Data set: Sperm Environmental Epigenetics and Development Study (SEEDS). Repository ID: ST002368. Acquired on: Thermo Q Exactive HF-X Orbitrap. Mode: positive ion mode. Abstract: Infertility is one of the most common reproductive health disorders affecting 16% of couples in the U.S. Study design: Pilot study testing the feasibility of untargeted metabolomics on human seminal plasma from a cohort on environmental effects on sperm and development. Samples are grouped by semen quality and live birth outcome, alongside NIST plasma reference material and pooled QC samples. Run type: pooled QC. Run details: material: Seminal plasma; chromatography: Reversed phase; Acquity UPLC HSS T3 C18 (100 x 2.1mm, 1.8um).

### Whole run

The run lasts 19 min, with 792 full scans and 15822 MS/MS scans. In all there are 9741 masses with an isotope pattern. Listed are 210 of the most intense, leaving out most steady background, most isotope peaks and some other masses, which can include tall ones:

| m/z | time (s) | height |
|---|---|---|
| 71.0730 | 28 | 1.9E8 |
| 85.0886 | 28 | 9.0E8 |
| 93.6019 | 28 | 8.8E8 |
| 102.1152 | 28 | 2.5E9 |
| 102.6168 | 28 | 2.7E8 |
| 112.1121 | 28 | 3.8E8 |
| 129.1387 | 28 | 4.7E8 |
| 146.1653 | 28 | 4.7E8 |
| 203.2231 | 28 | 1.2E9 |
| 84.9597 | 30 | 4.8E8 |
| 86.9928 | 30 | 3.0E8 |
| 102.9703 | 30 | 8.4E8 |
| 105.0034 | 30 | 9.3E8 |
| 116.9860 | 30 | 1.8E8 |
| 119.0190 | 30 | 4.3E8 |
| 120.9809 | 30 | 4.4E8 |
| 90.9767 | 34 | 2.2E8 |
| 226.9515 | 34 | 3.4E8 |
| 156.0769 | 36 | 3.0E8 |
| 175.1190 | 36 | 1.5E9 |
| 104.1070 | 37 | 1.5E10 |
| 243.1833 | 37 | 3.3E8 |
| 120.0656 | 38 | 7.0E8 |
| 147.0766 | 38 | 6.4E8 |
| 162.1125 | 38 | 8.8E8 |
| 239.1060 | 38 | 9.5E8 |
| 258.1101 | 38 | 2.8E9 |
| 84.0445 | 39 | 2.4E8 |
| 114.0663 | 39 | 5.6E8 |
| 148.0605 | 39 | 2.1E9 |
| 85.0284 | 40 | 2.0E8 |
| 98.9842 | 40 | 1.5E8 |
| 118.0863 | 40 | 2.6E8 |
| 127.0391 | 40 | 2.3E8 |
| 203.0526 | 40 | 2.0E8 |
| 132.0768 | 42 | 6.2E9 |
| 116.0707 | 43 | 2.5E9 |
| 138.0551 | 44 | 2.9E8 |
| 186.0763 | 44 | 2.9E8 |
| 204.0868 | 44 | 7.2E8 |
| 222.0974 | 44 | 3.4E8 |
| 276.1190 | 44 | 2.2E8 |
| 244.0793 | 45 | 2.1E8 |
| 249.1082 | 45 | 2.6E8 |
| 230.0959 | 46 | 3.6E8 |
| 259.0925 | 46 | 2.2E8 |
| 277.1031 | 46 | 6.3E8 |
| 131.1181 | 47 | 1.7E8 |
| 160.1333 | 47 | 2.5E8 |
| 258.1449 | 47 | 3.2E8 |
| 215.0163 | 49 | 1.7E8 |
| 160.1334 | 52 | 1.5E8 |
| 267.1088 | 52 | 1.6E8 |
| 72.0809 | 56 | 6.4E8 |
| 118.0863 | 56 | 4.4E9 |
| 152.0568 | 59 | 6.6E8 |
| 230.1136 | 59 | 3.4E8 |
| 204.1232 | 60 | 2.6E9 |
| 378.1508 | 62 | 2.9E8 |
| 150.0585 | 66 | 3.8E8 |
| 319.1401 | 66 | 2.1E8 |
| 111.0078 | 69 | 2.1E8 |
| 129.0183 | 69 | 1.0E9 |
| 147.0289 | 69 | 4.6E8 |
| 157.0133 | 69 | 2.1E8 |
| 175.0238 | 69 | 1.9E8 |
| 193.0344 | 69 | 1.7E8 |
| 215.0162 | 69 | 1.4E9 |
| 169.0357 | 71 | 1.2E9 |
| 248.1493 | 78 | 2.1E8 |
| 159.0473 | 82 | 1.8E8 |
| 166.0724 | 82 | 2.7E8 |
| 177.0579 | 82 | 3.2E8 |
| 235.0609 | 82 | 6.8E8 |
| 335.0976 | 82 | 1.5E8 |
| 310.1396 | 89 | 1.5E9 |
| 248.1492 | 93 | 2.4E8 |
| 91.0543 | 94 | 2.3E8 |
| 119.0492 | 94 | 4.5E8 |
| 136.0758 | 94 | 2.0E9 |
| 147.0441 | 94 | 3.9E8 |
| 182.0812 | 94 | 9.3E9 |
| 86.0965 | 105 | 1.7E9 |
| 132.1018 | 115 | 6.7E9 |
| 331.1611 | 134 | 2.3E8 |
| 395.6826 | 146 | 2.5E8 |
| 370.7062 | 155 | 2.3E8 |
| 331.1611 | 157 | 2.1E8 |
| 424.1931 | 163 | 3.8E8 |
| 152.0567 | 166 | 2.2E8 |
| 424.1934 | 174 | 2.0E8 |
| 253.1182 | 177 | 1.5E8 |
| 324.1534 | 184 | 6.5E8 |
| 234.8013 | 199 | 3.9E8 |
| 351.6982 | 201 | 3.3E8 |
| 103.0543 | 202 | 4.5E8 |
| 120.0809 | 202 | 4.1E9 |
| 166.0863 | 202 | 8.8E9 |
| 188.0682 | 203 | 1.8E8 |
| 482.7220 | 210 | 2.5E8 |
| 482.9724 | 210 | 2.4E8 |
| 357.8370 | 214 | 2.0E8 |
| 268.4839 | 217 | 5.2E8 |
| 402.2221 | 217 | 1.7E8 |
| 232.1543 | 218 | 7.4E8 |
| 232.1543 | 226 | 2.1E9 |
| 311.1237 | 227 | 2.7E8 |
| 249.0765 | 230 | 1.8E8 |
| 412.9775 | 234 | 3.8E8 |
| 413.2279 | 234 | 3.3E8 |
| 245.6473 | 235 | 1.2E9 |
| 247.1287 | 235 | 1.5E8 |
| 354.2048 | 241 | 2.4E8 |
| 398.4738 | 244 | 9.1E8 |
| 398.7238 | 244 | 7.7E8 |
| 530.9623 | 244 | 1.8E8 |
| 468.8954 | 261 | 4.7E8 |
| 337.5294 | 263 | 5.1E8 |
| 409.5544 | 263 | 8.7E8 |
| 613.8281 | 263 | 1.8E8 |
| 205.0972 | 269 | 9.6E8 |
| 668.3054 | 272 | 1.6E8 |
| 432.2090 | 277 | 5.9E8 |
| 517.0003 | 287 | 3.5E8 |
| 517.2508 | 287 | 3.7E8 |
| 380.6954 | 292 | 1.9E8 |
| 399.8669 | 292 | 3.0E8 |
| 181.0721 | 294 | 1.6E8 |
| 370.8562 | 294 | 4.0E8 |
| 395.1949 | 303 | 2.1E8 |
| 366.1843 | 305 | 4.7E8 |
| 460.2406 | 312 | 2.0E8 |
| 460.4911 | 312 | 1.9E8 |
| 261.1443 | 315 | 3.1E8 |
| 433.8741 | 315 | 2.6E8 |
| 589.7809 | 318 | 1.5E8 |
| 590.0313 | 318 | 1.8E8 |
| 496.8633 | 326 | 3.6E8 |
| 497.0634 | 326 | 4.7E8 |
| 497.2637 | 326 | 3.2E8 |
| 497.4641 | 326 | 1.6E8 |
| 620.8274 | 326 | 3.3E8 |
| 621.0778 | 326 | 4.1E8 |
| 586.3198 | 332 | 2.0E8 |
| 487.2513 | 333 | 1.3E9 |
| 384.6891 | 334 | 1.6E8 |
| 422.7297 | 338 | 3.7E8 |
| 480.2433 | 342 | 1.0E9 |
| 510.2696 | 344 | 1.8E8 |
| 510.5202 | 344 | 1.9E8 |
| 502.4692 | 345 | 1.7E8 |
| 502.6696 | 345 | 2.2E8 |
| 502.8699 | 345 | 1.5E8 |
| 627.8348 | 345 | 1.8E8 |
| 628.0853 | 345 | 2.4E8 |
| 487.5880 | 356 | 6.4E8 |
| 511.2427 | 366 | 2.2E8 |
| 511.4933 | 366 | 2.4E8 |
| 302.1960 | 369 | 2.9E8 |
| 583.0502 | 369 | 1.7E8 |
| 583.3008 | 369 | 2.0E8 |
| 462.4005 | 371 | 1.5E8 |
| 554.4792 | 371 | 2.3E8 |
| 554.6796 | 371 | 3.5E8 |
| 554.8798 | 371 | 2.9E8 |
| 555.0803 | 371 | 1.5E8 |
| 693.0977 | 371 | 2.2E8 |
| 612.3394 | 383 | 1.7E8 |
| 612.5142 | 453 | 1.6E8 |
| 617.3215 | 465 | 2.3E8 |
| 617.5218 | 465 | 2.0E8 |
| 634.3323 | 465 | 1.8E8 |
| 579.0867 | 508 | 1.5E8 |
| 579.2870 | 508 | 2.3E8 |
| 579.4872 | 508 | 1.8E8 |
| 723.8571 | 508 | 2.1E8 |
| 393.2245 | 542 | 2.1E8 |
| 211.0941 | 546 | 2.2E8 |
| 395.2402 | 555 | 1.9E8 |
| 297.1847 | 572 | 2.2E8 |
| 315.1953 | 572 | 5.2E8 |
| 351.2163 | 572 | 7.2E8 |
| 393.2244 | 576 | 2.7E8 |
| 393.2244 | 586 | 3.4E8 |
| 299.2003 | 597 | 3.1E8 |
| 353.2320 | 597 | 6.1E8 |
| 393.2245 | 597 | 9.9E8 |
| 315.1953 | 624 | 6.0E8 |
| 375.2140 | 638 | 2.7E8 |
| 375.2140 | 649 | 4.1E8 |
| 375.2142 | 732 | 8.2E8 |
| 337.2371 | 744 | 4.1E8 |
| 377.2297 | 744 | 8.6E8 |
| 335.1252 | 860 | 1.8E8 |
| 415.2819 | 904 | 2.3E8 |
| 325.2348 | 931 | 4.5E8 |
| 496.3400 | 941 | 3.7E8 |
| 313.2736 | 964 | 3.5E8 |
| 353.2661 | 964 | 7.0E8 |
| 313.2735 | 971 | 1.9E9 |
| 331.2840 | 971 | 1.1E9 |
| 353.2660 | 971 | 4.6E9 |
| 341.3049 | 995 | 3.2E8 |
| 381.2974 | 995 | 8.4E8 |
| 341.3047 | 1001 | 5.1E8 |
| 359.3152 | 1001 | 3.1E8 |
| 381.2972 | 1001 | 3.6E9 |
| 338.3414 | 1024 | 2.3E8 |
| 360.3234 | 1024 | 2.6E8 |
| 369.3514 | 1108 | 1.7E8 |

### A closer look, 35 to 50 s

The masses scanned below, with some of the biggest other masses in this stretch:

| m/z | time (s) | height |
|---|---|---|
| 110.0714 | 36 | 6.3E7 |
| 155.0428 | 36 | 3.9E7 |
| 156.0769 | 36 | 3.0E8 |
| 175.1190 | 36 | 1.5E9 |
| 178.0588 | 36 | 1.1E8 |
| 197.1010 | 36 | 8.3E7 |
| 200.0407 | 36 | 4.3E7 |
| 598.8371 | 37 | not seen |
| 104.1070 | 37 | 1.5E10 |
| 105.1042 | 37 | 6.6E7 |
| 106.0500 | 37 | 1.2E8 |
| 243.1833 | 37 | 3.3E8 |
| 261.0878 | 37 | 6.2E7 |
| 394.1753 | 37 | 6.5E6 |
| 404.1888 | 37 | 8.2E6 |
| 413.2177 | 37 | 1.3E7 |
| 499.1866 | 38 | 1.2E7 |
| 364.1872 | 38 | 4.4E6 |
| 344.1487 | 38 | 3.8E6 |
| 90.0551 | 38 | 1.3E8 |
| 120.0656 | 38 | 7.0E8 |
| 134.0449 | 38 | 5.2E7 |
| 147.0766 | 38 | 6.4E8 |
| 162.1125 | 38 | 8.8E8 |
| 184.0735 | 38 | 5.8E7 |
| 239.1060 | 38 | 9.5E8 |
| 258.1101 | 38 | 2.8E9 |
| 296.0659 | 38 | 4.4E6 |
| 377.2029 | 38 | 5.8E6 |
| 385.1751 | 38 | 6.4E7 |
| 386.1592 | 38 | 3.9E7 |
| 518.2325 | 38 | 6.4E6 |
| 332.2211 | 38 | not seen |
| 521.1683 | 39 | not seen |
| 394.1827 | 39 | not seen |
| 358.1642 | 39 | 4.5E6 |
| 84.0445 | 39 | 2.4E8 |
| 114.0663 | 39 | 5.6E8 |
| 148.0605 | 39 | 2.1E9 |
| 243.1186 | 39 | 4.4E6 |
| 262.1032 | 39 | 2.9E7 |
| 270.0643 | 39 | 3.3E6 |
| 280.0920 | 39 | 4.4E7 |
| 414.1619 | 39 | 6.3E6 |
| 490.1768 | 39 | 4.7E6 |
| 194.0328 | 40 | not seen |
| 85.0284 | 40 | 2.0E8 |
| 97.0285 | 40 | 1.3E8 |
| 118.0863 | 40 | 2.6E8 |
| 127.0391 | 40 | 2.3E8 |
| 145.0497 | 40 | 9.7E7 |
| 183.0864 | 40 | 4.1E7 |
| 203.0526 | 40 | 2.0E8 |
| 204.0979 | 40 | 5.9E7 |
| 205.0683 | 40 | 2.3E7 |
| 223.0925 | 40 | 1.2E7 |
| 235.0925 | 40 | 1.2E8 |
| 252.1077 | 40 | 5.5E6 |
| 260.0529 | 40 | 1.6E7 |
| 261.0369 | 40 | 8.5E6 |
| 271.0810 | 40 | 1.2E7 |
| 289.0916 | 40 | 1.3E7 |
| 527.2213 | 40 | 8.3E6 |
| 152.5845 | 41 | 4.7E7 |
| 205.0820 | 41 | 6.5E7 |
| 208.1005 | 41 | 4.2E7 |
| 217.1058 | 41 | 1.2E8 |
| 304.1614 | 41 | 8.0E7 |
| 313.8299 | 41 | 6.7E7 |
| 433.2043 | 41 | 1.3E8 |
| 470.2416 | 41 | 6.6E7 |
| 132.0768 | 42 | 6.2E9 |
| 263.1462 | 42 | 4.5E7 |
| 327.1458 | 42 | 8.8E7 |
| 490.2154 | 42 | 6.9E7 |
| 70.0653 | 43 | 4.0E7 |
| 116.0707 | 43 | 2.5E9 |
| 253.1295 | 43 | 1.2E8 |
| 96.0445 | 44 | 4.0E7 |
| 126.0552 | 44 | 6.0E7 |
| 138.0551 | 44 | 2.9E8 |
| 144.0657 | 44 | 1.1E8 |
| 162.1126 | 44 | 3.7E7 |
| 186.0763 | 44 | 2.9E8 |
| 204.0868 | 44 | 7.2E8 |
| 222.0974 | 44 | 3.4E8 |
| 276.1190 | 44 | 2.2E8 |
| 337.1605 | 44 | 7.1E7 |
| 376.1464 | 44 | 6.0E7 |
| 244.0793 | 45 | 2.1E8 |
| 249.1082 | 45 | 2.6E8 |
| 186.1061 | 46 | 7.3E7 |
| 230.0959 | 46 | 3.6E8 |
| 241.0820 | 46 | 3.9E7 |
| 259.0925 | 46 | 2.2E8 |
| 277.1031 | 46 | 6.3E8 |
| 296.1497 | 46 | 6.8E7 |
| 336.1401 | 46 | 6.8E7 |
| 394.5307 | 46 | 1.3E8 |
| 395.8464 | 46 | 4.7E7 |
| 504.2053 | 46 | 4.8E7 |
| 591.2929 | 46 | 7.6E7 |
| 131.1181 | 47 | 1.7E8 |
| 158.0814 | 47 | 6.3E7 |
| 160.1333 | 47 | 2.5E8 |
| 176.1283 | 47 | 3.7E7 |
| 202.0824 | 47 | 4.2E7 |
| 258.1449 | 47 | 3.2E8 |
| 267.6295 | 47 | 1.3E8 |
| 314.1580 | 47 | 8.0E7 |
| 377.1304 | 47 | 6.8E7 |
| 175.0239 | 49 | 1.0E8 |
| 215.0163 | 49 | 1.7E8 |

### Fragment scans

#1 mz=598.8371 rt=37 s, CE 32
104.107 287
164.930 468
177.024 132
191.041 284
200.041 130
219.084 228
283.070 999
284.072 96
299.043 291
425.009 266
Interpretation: Reads as inorganic or metal-containing ion. A better scan would help confirm this.

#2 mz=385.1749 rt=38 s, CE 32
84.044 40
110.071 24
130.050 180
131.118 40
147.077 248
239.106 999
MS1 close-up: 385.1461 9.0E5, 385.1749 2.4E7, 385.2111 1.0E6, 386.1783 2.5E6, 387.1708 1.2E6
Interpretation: Low-mass fragments fit 147.077 C5H11N2O3+, 130.050 C5H8NO3+. Ranked ion formulas (unconfirmed): C15H26N6O4P+, score 0.28; C21H25N2O5+, score 0.11.

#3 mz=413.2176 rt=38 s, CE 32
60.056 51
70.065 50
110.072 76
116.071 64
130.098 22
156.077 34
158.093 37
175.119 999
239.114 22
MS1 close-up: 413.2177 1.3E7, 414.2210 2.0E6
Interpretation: Low-mass fragments fit 116.071 C5H10NO2+, 110.072 C5H8N3+. Ranked ion formulas (unconfirmed): C22H29N4O4+, score 0.13.

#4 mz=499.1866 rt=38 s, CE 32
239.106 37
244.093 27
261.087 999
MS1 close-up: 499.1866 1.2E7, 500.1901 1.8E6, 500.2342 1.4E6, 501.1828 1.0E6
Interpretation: Ion formula probably C16H36N4NaO8S2+.

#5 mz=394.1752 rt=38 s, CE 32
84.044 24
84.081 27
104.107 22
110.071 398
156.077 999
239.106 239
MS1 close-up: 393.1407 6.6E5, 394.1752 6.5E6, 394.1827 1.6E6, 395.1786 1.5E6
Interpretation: Low-mass fragments fit 156.077 C6H10N3O2+, 110.071 C5H8N3+. Possible markers: 110.071 (histidine immonium). Ranked ion formulas (unconfirmed): C22H24N3O4+, score 0.08.

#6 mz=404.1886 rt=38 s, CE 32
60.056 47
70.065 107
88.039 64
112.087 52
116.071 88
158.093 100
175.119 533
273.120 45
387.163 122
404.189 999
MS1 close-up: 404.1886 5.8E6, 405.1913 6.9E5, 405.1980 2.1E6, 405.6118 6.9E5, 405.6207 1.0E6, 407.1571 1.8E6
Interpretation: Tentatively Asn-Asp-Arg, NC(=O)CC(N)C(=O)NC(CC(=O)O)C(=O)NC(CCCN=C(N)N)C(=O)O or a related isomer (C14H25N7O7, [M+H]+). Likely class: Polypeptides.
Structure candidates for C14H25N7O7 [M+H]+, most likely first: Asn-Asp-Arg, NC(=O)CC(N)C(=O)NC(CC(=O)O)C(=O)NC(CCCN=C(N)N)C(=O)O (0.41); something else (0.59)
Assigned peaks: m/z 70.065 C4H8N+; m/z 88.039 C3H6NO2+; m/z 112.087 C5H10N3+; m/z 116.071 C5H10NO2+; m/z 158.093 C6H12N3O2+; m/z 175.119 C6H15N4O2+; m/z 273.120 C10H17N4O5+; m/z 387.163 C14H23N6O7+ (loss of NH3); m/z 404.189 C14H26N7O7+ (precursor)

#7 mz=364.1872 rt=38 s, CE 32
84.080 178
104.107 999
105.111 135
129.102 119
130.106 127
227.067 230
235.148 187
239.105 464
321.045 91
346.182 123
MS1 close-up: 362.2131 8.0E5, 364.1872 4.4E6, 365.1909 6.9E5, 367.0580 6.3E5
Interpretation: Low-mass fragments fit 129.102 C6H13N2O+, 104.107 C5H14NO+, 84.080 C5H10N+. Possible markers: 104.107 (choline), 84.080 (lysine or pipecolate immonium).

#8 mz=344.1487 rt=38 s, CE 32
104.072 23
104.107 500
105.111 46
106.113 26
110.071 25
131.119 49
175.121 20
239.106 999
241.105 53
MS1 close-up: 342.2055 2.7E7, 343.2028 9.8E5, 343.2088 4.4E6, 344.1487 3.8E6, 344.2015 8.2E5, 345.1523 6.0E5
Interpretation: Ranked ion formulas (unconfirmed): C19H22NO5+, score 0.83. Assuming C19H22NO5+: fragment formulas: 239.106 C16H15O2+, 104.107 C5H14NO+.

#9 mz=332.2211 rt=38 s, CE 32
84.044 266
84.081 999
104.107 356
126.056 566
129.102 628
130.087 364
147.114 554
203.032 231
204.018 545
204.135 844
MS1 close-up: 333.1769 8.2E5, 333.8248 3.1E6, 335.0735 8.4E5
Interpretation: Low-mass fragments fit 130.087 C6H12NO2+, 129.102 C6H13N2O+, 126.056 C6H8NO2+, 104.107 C5H14NO+, 84.081 C5H10N+, 84.044 C4H6NO+. Possible markers: 104.107 (choline), 84.081 (lysine or pipecolate immonium), 84.044 (glutamate or glutamine fragment).

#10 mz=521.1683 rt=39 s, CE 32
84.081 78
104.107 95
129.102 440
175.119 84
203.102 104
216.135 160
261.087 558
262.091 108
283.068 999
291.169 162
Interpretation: The ion at 261.087 would be the monomer if this is a proton-bound dimer. Low-mass fragments fit 129.102 C6H13N2O+, 104.107 C5H14NO+, 84.081 C5H10N+.

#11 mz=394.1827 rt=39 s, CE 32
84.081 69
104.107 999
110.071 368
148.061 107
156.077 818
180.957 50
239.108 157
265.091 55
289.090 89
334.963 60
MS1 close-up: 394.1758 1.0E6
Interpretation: Low-mass fragments fit 156.077 C6H10N3O2+, 148.061 C5H10NO4+, 110.071 C5H8N3+, 104.107 C5H14NO+, 84.081 C5H10N+. Possible markers: 110.071 (histidine immonium), 104.107 (choline).

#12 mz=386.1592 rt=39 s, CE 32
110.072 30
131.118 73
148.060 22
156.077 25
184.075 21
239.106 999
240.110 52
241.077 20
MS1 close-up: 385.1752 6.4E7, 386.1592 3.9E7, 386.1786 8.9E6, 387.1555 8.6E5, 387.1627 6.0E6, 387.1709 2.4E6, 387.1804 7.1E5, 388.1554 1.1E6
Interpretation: Low-mass fragments fit 131.118 C6H15N2O+. Ranked ion formulas (unconfirmed): C15H25N5O5P+, score 0.15.

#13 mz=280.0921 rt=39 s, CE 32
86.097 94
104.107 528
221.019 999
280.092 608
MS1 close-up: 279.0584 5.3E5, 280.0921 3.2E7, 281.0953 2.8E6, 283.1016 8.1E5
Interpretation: [M+Na]+ of C8H20NO6P, probably Glycero-3-phosphocholine, C[N+](C)(C)CCOP(=O)([O-])OCC(O)CO. Likely class: Glycerophospholipids.
Structure candidates for C8H20NO6P [M+Na]+, most likely first: Glycero-3-phosphocholine, C[N+](C)(C)CCOP(=O)([O-])OCC(O)CO (0.80); something else (0.20)
Assigned peaks: m/z 86.097 C5H12N+; m/z 104.107 C5H14NO+ choline; m/z 221.019 C5H11NaO6P+ (loss of C3H9N); m/z 280.092 C8H20NNaO6P+ (precursor)

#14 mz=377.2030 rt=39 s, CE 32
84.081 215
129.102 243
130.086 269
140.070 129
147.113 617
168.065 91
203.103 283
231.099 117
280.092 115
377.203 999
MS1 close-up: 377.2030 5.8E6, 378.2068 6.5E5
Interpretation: Tentatively TEK, CC(O)C(N)C(=O)NC(CCC(=O)O)C(=O)NC(CCCCN)C(=O)O or a related isomer (C15H28N4O7, [M+H]+). Likely class: Polypeptides.
Structure candidates for C15H28N4O7 [M+H]+, most likely first: TEK, CC(O)C(N)C(=O)NC(CCC(=O)O)C(=O)NC(CCCCN)C(=O)O (0.28); something else (0.72)
Assigned peaks: m/z 84.081 C5H10N+; m/z 129.102 C6H13N2O+; m/z 130.086 C6H12NO2+; m/z 140.070 C7H10NO2+; m/z 147.113 C6H15N2O2+; m/z 168.065 C8H10NO3+; m/z 203.103 C8H15N2O4+; m/z 231.099 C9H15N2O5+; m/z 377.203 C15H29N4O7+ (precursor)

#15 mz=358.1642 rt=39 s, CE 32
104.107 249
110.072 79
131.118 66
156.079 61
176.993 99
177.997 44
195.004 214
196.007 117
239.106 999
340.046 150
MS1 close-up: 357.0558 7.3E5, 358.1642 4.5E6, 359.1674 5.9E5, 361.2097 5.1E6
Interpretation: Ranked ion formulas (unconfirmed): C14H25N5O4P+, score 0.67. The first would be C14H24N5O4P as [M+H]+. Assuming C14H25N5O4P+: fragments: 156.079 C4H15NO3P+, 131.118 C6H15N2O+, 110.072 C5H8N3+, 104.107 C5H14NO+.

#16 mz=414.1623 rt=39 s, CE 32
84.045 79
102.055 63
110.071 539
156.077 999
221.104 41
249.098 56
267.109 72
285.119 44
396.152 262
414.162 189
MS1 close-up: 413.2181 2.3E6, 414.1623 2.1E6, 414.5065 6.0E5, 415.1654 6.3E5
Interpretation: Tentatively NC(CCC(=O)O)C(=O)NC(CCC(=O)O)C(=O)NC(Cc1cnc[nH]1)C(=O)O or a related isomer (C16H23N5O8, [M+H]+). Likely class: Polypeptides.
Assigned peaks: m/z 84.045 C4H6NO+; m/z 102.055 C4H8NO2+; m/z 110.071 C5H8N3+; m/z 156.077 C6H10N3O2+; m/z 221.104 C10H13N4O2+; m/z 249.098 C11H13N4O3+; m/z 285.119 C11H17N4O5+; m/z 396.152 C16H22N5O7+ (loss of H2O); m/z 414.162 C16H24N5O8+ (precursor)

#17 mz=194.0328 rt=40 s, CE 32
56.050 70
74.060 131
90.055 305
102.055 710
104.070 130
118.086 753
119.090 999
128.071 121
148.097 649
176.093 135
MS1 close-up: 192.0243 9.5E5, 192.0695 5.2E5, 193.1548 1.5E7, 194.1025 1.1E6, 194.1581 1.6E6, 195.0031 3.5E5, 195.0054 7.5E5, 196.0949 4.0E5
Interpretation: Ion formula probably C4H9N3O4P+. This ion alone may not settle the call. Much of the strong signal is not assigned to this ion.

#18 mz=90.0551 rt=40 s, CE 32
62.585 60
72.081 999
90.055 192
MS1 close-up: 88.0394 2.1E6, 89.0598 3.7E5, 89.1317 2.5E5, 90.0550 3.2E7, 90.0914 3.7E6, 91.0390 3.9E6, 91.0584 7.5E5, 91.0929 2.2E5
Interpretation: The ion is C3H8NO2+. A better scan would help confirm this. Much of the strong signal is not assigned to this ion.

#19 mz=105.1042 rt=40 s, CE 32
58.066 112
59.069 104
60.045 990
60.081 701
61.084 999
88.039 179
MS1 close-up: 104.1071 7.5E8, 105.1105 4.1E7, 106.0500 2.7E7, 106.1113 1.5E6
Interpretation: Low-mass fragments fit 60.081 C3H10N+, 60.045 C2H6NO+, 58.066 C3H8N+. The spectrum may be mixed.

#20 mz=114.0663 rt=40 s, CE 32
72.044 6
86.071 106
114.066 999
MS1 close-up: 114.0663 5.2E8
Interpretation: [M+H]+ of C4H7N3O; best candidate, uncertain: Creatinine, CN1CC(=O)NC1=N. A better scan would help confirm this.
Structure candidates for C4H7N3O [M+H]+, most likely first: Creatinine, CN1CC(=O)NC1=N (0.55); something else (0.45)
Assigned peaks: m/z 72.044 C3H6NO+ (loss of CH2N2); m/z 86.071 C3H8N3+ (loss of CO); m/z 114.066 C4H8N3O+ (precursor)

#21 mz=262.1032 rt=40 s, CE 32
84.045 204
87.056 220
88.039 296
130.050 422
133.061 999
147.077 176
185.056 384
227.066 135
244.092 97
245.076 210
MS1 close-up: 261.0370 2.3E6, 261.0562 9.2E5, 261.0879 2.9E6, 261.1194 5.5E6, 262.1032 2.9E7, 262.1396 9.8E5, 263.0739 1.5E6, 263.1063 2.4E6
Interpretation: Tentatively NC(=O)CCC(NC(=O)CC(N)C(=O)O)C(=O)O or a related isomer (C9H15N3O6, [M+H]+).
Structure candidates for C9H15N3O6 [M+H]+, most likely first: NC(=O)CCC(NC(=O)CC(N)C(=O)O)C(=O)O (0.27); aspartylglutamine, NC(=O)CCC(NC(=O)C(N)CC(=O)O)C(=O)O (0.12); gamma-Glutamylasparagine, NC(=O)CC(NC(=O)CCC(N)C(=O)O)C(=O)O (0.06); something else (0.55)
Assigned peaks: m/z 84.045 C4H6NO+; m/z 87.056 C3H7N2O+; m/z 88.039 C3H6NO2+; m/z 130.050 C5H8NO3+; m/z 133.061 C4H9N2O3+; m/z 147.077 C5H11N2O3+; m/z 185.056 C7H9N2O4+ (loss of C2H7NO2); m/z 227.066 C9H11N2O5+ (loss of H2O + NH3)

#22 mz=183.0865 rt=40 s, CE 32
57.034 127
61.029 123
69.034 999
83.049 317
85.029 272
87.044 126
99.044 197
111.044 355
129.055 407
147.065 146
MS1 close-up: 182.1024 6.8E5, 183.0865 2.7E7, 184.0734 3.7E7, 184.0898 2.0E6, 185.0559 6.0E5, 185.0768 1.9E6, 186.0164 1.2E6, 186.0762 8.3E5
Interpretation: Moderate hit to Mannitol, OCC(O)C(O)C(O)C(O)CO; C6H14O6 as [M+H]+. The formula is firmer than the structure. Belongs to Organic oxygen compounds / Organooxygen compounds.
Assigned peaks: m/z 57.034 C3H5O+; m/z 61.029 C2H5O2+; m/z 69.034 C4H5O+; m/z 83.049 C5H7O+; m/z 85.029 C4H5O2+; m/z 87.044 C4H7O2+; m/z 99.044 C5H7O2+; m/z 111.044 C6H7O2+; m/z 129.055 C6H9O3+ (loss of 3 H2O); m/z 147.065 C6H11O4+ (loss of 2 H2O)

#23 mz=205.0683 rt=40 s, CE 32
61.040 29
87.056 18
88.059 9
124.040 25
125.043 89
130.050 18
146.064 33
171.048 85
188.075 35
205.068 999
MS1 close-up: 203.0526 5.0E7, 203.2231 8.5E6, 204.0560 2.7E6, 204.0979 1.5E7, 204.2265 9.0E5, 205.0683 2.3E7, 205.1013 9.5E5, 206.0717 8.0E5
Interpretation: Elutes with scan 22, and together they fit one molecule, C6H14O6, as [M+H]+ there and [M+Na]+ here. That would make the ion C6H14NaO6+.

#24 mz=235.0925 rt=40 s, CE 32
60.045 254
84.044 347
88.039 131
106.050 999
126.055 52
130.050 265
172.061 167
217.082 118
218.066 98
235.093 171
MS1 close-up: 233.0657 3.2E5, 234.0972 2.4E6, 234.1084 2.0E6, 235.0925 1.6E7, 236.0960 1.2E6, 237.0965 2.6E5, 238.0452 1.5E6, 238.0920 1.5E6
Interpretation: [M+H]+ of C8H14N2O6, probably NC(CCC(=O)NC(CO)C(=O)O)C(=O)O. Likely class: Carboxylic acids and derivatives.
Structure candidates for C8H14N2O6 [M+H]+, most likely first: NC(CCC(=O)NC(CO)C(=O)O)C(=O)O (0.77); something else (0.23)
Assigned peaks: m/z 60.045 C2H6NO+; m/z 84.044 C4H6NO+; m/z 88.039 C3H6NO2+; m/z 106.050 C3H8NO3+; m/z 126.055 C6H8NO2+; m/z 130.050 C5H8NO3+; m/z 172.061 C7H10NO4+ (loss of CH5NO2); m/z 217.082 C8H13N2O5+ (loss of H2O); m/z 218.066 C8H12NO6+ (loss of NH3); m/z 235.093 C8H15N2O6+ (precursor)

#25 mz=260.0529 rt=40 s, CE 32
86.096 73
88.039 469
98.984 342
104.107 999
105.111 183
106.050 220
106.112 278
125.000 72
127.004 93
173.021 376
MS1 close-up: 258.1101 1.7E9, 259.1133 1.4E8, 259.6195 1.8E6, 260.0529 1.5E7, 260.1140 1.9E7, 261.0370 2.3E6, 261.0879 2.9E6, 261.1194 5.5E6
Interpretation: [M+H]+ of C6H14NO8P, probably glycero-3-phosphoserine, NC(COP(=O)(O)OCC(O)CO)C(=O)O. Likely class: Glycerophospholipids. The spectrum may be mixed.
Structure candidates for C6H14NO8P [M+H]+, most likely first: glycero-3-phosphoserine, NC(COP(=O)(O)OCC(O)CO)C(=O)O (0.74); NC(COP(=O)(O)OC(CO)CO)C(=O)O (0.05); something else (0.21)
Assigned peaks: m/z 86.096 C5H12N+; m/z 88.039 C3H6NO2+; m/z 98.984 H4O4P+; m/z 104.107 C5H14NO+; m/z 106.050 C3H8NO3+; m/z 125.000 C2H6O4P+; m/z 173.021 C3H10O6P+ (loss of C3H5NO2)

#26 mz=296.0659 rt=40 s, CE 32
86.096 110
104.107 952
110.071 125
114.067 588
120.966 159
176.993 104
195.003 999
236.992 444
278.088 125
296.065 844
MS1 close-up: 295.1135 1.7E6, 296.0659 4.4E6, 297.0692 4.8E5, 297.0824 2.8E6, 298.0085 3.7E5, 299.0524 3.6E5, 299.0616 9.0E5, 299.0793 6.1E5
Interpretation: Appears at about the same time as scan 13, and the two masses fit one molecule, C8H20NO6P, as [M+Na]+ there and [M+K]+ here. So this ion is probably C8H20KNO6P+.

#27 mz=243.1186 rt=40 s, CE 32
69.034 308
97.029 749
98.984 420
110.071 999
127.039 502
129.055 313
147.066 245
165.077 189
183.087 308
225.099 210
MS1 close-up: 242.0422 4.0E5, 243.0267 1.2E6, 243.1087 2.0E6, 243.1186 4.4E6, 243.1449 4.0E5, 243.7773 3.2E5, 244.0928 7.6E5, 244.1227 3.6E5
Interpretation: Low-mass fragments fit 110.071 C5H8N3+. Possible markers: 110.071 (histidine immonium).

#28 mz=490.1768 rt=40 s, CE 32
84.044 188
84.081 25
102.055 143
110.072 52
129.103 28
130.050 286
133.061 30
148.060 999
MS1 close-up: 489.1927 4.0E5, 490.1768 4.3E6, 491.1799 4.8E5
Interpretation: Reads as magnesium adduct ion (MgC17H30N4O11+).

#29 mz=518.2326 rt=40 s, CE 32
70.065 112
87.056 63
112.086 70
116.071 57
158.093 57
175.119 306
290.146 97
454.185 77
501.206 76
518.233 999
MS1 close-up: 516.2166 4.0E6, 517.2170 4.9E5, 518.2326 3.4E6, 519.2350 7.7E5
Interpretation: Ion formula probably C18H40N5O8S2+. This ion alone may not settle the call.
Assigned peaks: m/z 70.065 C4H8N+; m/z 87.056 C3H7N2O+; m/z 112.086 C5H10N3+; m/z 116.071 C5H10NO2+; m/z 158.093 C6H12N3O2+; m/z 175.119 C6H15N4O2+; m/z 501.206 C18H37N4O8S2+ (loss of NH3); m/z 518.233 C18H40N5O8S2+ (precursor)

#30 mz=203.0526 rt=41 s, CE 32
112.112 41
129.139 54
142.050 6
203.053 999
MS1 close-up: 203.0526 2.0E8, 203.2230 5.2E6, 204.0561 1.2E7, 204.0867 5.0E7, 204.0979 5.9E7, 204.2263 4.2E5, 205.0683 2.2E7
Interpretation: Ion formula probably C6H12NaO6+. A better scan would help confirm this.

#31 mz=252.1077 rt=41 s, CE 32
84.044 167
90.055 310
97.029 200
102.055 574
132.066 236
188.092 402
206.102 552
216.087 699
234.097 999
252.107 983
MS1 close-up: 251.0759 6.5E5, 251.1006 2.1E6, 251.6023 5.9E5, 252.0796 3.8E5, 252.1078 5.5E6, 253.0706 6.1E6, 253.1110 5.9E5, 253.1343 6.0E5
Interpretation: Likely formula C9H17NO7 ([M+H]+, ion C9H18NO7+).
Structure candidates for C9H17NO7 [M+H]+, most likely first: N-(1-Deoxy-1-fructosyl)alanine, CC(NCC1(O)OC(CO)C(O)C1O)C(=O)O (0.17); N-(1-deoxy-fructopyranos-1-yl)-alanine betaine, CC(NCC1(O)OCC(O)C(O)C1O)C(=O)O (0.11); CC(NCC(=O)C(O)C(O)C(O)CO)C(=O)O (0.06); CC(NC(C=O)C(O)C(O)C(O)CO)C(=O)O (0.04); CC(NC1(CO)OCC(O)C(O)C1O)C(=O)O (0.04); something else (0.58)
Assigned peaks: m/z 84.044 C4H6NO+; m/z 90.055 C3H8NO2+; m/z 97.029 C5H5O2+; m/z 102.055 C4H8NO2+; m/z 132.066 C5H10NO3+; m/z 188.092 C8H14NO4+ (loss of CH2O2 + H2O); m/z 206.102 C8H16NO5+ (loss of CH2O2); m/z 216.087 C9H14NO5+ (loss of 2 H2O); m/z 234.097 C9H16NO6+ (loss of H2O); m/z 252.107 C9H18NO7+ (precursor)

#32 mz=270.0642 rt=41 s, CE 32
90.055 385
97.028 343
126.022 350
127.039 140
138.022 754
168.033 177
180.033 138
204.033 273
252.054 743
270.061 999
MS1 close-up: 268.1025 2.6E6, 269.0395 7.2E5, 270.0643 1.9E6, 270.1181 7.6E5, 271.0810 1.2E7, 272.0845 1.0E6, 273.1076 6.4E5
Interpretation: Neutral losses: H2O to 252.054, C5H8O4 to 138.022. Low-mass fragments fit 127.039 C6H7O3+, 97.028 C5H5O2+, 90.055 C3H8NO2+. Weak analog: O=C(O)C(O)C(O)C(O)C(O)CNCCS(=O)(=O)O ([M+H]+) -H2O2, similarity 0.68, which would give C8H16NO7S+.

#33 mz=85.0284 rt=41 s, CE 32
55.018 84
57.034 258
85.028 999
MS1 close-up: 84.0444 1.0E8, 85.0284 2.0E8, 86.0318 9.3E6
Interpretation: Likely formula C4H4O2 ([M+H]+, ion C4H5O2+).
Structure candidates for C4H6O3 [M+H-H2O]+, most likely first: T-HCA, O=C(O)C=CCO (0.11); something else (0.89)
Assigned peaks: m/z 55.018 C3H3O+ (loss of CH2O); m/z 57.034 C3H5O+ (loss of CO); m/z 85.028 C4H5O2+ (precursor)

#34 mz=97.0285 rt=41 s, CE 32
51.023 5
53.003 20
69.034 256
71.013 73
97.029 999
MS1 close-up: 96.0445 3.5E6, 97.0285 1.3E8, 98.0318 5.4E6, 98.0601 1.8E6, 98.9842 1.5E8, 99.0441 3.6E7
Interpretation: Likely formula C5H4O2 ([M+H]+, ion C5H5O2+).
Structure candidates for C5H4O2 [M+H]+, most likely first: 4-Pyrone, O=c1ccocc1 (0.27); 2,5-dioxabicyclo[4.1.0]hepta-1(6),3-diene, C1=COC2=C(C2)O1 (0.05); something else (0.68)
Assigned peaks: m/z 53.003 C3HO+ (loss of C2H4O); m/z 69.034 C4H5O+ (loss of CO); m/z 71.013 C3H3O2+ (loss of C2H2); m/z 97.029 C5H5O2+ (precursor)

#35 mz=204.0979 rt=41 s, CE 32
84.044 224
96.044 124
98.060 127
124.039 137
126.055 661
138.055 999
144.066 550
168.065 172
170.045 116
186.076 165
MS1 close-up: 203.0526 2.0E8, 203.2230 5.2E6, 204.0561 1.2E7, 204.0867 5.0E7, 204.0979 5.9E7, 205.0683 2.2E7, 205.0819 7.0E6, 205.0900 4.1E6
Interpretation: Likely formula C7H13N3O4 ([M+H]+, ion C7H14N3O4+). The spectrum may be mixed.
Assigned peaks: m/z 84.044 C4H6NO+; m/z 96.044 C5H6NO+; m/z 98.060 C5H8NO+; m/z 124.039 C6H6NO2+; m/z 126.055 C6H8NO2+ (loss of CH6N2O2); m/z 144.066 C6H10NO3+ (loss of CH4N2O)

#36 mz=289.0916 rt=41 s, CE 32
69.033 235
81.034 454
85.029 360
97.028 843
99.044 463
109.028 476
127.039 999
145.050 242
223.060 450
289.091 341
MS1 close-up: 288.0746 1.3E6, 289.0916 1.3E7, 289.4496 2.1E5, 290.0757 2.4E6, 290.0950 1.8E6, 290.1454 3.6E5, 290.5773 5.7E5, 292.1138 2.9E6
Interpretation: The ion is C12H17O8+.
Assigned peaks: m/z 69.033 C4H5O+; m/z 81.034 C5H5O+; m/z 85.029 C4H5O2+; m/z 97.028 C5H5O2+; m/z 99.044 C5H7O2+; m/z 109.028 C6H5O2+; m/z 127.039 C6H7O3+; m/z 145.050 C6H9O4+; m/z 223.060 C11H11O5+; m/z 289.091 C12H17O8+ (precursor)

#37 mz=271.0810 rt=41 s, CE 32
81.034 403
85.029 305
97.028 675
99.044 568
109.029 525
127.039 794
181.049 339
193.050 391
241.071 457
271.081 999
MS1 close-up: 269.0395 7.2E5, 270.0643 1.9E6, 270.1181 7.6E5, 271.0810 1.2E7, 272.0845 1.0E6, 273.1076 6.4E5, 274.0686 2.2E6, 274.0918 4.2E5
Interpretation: The ion is C12H15O7+.
Assigned peaks: m/z 81.034 C5H5O+; m/z 85.029 C4H5O2+; m/z 97.028 C5H5O2+; m/z 99.044 C5H7O2+; m/z 109.029 C6H5O2+; m/z 127.039 C6H7O3+; m/z 181.049 C9H9O4+ (loss of C3H6O3); m/z 193.050 C10H9O4+ (loss of C2H6O3); m/z 241.071 C11H13O6+ (loss of CH2O); m/z 271.081 C12H15O7+ (precursor)

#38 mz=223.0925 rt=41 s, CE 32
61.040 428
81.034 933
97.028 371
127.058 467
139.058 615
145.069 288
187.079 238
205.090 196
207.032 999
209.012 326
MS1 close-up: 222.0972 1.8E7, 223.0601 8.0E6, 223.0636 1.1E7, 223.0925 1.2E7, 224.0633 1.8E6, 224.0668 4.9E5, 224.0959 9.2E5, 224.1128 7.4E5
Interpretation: Ion formula probably C7H15N2O6+. The spectrum may be mixed.

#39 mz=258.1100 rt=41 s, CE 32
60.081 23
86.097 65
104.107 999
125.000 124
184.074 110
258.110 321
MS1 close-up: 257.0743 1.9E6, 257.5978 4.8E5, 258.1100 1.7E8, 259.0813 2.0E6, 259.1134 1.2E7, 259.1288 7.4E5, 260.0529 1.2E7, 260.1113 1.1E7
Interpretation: Elutes with scan 13, and the two masses fit one molecule, C8H20NO6P, as [M+Na]+ there and [M+H]+ here. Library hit: Glycero-3-phosphocholine; C8H20NO6P; [M+H]+; C[N+](C)(C)CCOP(=O)([O-])OCC(O)CO. Stereochemistry is not determined. Class: Glycerophospholipids.
Assigned peaks: m/z 60.081 C3H10N+; m/z 86.097 C5H12N+; m/z 104.107 C5H14NO+; m/z 125.000 C2H6O4P+; m/z 184.074 C5H15NO4P+ (loss of C3H6O2); m/z 258.110 C8H21NO6P+ (precursor)

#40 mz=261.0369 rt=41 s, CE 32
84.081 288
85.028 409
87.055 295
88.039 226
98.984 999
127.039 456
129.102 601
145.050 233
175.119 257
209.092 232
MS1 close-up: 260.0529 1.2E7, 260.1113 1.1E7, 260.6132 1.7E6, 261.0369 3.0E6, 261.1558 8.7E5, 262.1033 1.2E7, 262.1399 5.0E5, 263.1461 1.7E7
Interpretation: Neutral losses: C6H10O5 to 98.984. Low-mass fragments fit 127.039 C6H7O3+, 88.039 C3H6NO2+, 87.055 C3H7N2O+, 85.028 C4H5O2+, 84.081 C5H10N+. Possible markers: 84.081 (lysine or pipecolate immonium). The spectrum may be mixed.

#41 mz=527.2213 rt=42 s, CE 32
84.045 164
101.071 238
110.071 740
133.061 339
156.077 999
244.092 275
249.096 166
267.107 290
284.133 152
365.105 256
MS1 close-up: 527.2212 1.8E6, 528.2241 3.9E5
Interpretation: Likely formula C20H30N8O9 ([M+H]+, ion C20H31N8O9+). Likely class: Polypeptides.
Structure candidates for C20H30N8O9 [M+H]+, most likely first: NC(=O)CCC(NC(=O)C(N)CC(=O)O)C(=O)NC(CCC(N)=O)C(=O)NC(Cc1cnc[nH]1)C(=O)O (in silico) (0.18); something else (0.82)
Assigned peaks: m/z 84.045 C4H6NO+; m/z 101.071 C4H9N2O+; m/z 110.071 C5H8N3+; m/z 133.061 C4H9N2O3+; m/z 156.077 C6H10N3O2+; m/z 244.092 C9H14N3O5+; m/z 267.107 C10H19O8+; m/z 365.105 C10H17N6O9+

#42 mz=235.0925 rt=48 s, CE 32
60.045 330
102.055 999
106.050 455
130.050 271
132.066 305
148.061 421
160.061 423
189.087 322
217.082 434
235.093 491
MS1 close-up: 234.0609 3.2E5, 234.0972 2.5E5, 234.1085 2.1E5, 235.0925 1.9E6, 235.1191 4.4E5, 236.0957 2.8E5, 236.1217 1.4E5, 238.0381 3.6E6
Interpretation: Likely formula C8H14N2O6 ([M+H]+, ion C8H15N2O6+). Likely class: Carboxylic acids and derivatives.
Assigned peaks: m/z 60.045 C2H6NO+; m/z 102.055 C4H8NO2+; m/z 106.050 C3H8NO3+; m/z 130.050 C5H8NO3+; m/z 132.066 C5H10NO3+; m/z 148.061 C5H10NO4+ (loss of C3H5NO2); m/z 160.061 C6H10NO4+ (loss of C2H5NO2); m/z 189.087 C7H13N2O4+ (loss of CH2O2); m/z 217.082 C8H13N2O5+ (loss of H2O); m/z 235.093 C8H15N2O6+ (precursor)

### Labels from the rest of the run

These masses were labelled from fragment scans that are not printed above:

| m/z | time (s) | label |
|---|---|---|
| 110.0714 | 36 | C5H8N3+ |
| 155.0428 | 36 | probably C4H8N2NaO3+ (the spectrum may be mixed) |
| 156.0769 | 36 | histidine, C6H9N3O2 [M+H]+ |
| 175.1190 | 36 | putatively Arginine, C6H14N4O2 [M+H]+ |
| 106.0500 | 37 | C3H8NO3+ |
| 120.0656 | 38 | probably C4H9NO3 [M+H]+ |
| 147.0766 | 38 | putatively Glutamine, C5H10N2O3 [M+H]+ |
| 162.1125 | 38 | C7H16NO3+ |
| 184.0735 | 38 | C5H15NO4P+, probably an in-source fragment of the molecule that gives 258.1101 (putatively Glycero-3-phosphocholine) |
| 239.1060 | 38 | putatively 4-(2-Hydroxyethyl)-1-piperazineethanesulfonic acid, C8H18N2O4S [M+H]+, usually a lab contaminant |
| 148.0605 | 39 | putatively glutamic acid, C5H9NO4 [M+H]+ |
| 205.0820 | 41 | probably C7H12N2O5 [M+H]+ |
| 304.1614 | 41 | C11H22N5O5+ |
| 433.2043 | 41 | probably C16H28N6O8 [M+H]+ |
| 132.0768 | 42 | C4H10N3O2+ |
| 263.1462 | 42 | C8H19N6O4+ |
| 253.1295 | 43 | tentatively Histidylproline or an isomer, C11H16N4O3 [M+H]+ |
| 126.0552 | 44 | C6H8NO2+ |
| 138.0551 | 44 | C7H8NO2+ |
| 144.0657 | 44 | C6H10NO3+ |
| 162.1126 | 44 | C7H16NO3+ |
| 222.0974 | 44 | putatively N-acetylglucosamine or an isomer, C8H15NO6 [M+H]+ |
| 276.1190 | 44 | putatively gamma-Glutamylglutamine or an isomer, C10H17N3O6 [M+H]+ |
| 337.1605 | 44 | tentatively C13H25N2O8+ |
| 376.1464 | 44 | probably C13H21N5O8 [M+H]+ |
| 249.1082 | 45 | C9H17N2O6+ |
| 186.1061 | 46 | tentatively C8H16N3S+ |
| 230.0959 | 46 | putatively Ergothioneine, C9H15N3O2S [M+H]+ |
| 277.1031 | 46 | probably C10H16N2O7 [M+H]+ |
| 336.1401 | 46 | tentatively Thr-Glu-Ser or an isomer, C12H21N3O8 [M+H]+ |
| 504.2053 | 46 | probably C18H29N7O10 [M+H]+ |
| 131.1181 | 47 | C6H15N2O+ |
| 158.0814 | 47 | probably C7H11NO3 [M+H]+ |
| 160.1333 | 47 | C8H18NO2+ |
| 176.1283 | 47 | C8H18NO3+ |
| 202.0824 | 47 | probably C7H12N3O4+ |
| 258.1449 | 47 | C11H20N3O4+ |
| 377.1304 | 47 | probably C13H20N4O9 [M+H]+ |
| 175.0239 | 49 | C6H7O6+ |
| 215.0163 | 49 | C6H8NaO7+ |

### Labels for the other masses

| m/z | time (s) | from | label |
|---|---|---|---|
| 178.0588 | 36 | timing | probably [M+Na]+ of the molecule that gives 156.0769 (histidine) |
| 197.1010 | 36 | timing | probably [M+Na]+ of the molecule that gives 175.1190 (putatively Arginine) |
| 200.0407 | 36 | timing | probably [M+2Na-H]+ of the molecule that gives 156.0769 (histidine) |
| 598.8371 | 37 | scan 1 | probably an inorganic or metal-containing ion (not in the survey scan, so doubtful) |
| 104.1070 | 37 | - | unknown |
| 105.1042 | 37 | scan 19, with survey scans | probably an isotope peak of 104.1070 |
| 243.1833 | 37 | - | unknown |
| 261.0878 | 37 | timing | probably [M+Na]+ of the molecule that gives 239.1060 (C8H18N2O4S), usually a lab contaminant |
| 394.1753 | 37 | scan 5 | unknown |
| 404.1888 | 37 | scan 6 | tentatively Asn-Asp-Arg or an isomer, C14H25N7O7 [M+H]+ |
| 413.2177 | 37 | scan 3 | unknown |
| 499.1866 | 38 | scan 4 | tentatively C16H36N4NaO8S2+ |
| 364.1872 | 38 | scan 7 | unknown |
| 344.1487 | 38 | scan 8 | unknown |
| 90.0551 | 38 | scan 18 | probably C3H8NO2+ (the spectrum may be mixed) |
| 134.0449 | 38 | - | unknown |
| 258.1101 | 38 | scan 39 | putatively Glycero-3-phosphocholine, C8H20NO6P [M+H]+ |
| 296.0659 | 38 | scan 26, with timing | probably [M+K]+ of the molecule that gives 258.1101 (putatively Glycero-3-phosphocholine) |
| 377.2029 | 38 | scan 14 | tentatively TEK or an isomer, C15H28N4O7 [M+H]+ |
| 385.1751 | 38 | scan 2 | unknown |
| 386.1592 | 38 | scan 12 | unknown |
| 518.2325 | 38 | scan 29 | tentatively C18H40N5O8S2+ |
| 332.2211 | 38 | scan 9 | unknown |
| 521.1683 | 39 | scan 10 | unknown |
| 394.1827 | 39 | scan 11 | unknown |
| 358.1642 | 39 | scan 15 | unknown |
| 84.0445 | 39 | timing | probably an in-source fragment of the molecule that gives 235.0925 (likely NC(CCC(=O)NC(CO)C(=O)O)C(=O)O) |
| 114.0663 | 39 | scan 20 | tentatively Creatinine, C4H7N3O [M+H]+ |
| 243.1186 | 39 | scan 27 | unknown |
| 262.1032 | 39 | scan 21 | tentatively NC(=O)CCC(NC(=O)CC(N)C(=O)O)C(=O)O or an isomer, C9H15N3O6 [M+H]+ |
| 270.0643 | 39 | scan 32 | unknown |
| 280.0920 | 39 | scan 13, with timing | probably [M+Na]+ of the molecule that gives 258.1101 (putatively Glycero-3-phosphocholine) |
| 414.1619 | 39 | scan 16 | tentatively NC(CCC(=O)O)C(=O)NC(CCC(=O)O)C(=O)NC(Cc1cnc[nH]1)C(=O)O or an isomer, C16H23N5O8 [M+H]+ |
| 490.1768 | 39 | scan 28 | probably a magnesium adduct ion |
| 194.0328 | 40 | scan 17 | tentatively C4H9N3O4P+ (the spectrum may be mixed) (not in the survey scan, so doubtful) |
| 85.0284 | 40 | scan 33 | probably C4H4O2 [M+H]+ |
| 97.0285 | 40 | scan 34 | probably C5H4O2 [M+H]+ |
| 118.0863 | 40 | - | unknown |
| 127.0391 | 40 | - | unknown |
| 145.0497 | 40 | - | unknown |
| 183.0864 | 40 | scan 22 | tentatively Mannitol or an isomer, C6H14O6 [M+H]+ |
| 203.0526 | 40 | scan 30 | tentatively C6H12NaO6+ |
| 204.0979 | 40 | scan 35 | probably C7H13N3O4 [M+H]+ (the spectrum may be mixed) |
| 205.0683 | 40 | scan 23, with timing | probably [M+Na]+ of the molecule that gives 183.0864 (tentatively Mannitol or an isomer) |
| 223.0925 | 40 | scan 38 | tentatively C7H15N2O6+ (the spectrum may be mixed) |
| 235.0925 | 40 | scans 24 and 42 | likely NC(CCC(=O)NC(CO)C(=O)O)C(=O)O, C8H14N2O6 [M+H]+ |
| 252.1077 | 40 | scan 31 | probably C9H17NO7 [M+H]+ |
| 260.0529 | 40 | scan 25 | likely glycero-3-phosphoserine, C6H14NO8P [M+H]+ (the spectrum may be mixed) |
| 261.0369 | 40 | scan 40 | unknown |
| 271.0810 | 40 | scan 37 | C12H15O7+ |
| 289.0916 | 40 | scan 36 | C12H17O8+ |
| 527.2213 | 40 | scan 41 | probably C20H30N8O9 [M+H]+ |
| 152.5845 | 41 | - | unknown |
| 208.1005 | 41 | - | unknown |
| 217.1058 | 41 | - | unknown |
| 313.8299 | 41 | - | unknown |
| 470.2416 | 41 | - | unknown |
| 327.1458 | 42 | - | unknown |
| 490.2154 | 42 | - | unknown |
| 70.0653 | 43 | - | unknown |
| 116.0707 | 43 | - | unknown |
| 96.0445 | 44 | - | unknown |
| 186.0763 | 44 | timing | probably [M+H-2H2O]+ of the molecule that gives 222.0974 (putatively N-acetylglucosamine or an isomer) |
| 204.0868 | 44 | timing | probably [M+H-H2O]+ of the molecule that gives 222.0974 (putatively N-acetylglucosamine or an isomer) |
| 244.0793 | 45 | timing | probably [M+Na]+ of the molecule that gives 222.0974 (putatively N-acetylglucosamine or an isomer) |
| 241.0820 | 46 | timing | probably [M+H-2H2O]+ of the molecule that gives 277.1031 (C10H16N2O7) |
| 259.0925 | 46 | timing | probably [M+H-H2O]+ of the molecule that gives 277.1031 (C10H16N2O7) |
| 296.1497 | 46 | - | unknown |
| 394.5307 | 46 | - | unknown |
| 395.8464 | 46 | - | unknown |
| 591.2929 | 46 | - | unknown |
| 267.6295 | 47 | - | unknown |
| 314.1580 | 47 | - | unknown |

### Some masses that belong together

- At 36 s, 2 masses probably come from one molecule, putatively Arginine (C6H14N4O2): 175.1190 [M+H]+ and 197.1010 [M+Na]+.
- At 36 s, 3 masses probably come from one molecule, histidine (C6H9N3O2): 156.0769 [M+H]+, 178.0588 [M+Na]+ and 200.0407 [M+2Na-H]+.
- At 38 s, 4 masses probably come from one molecule, putatively Glycero-3-phosphocholine (C8H20NO6P): 258.1101 [M+H]+, 280.0920 [M+Na]+, 296.0659 [M+K]+ and 184.0735 fragment.
- At 38 s, 2 masses probably come from one molecule, putatively 4-(2-Hydroxyethyl)-1-piperazineethanesulfonic acid (C8H18N2O4S), usually a lab contaminant: 239.1060 [M+H]+ and 261.0878 [M+Na]+.
- At 40 s, 2 masses probably come from one molecule, likely NC(CCC(=O)NC(CO)C(=O)O)C(=O)O (C8H14N2O6): 235.0925 [M+H]+ and 84.0445 fragment.
- At 40 s, 2 masses probably come from one molecule, tentatively Mannitol or an isomer (C6H14O6): 183.0864 [M+H]+ and 205.0683 [M+Na]+.
- At 44 s, 4 masses probably come from one molecule, putatively N-acetylglucosamine or an isomer (C8H15NO6): 222.0974 [M+H]+, 244.0793 [M+Na]+, 204.0868 [M+H-H2O]+ and 186.0763 [M+H-2H2O]+.
- At 46 s, 3 masses probably come from one molecule, C10H16N2O7: 277.1031 [M+H]+, 259.0925 [M+H-H2O]+ and 241.0820 [M+H-2H2O]+.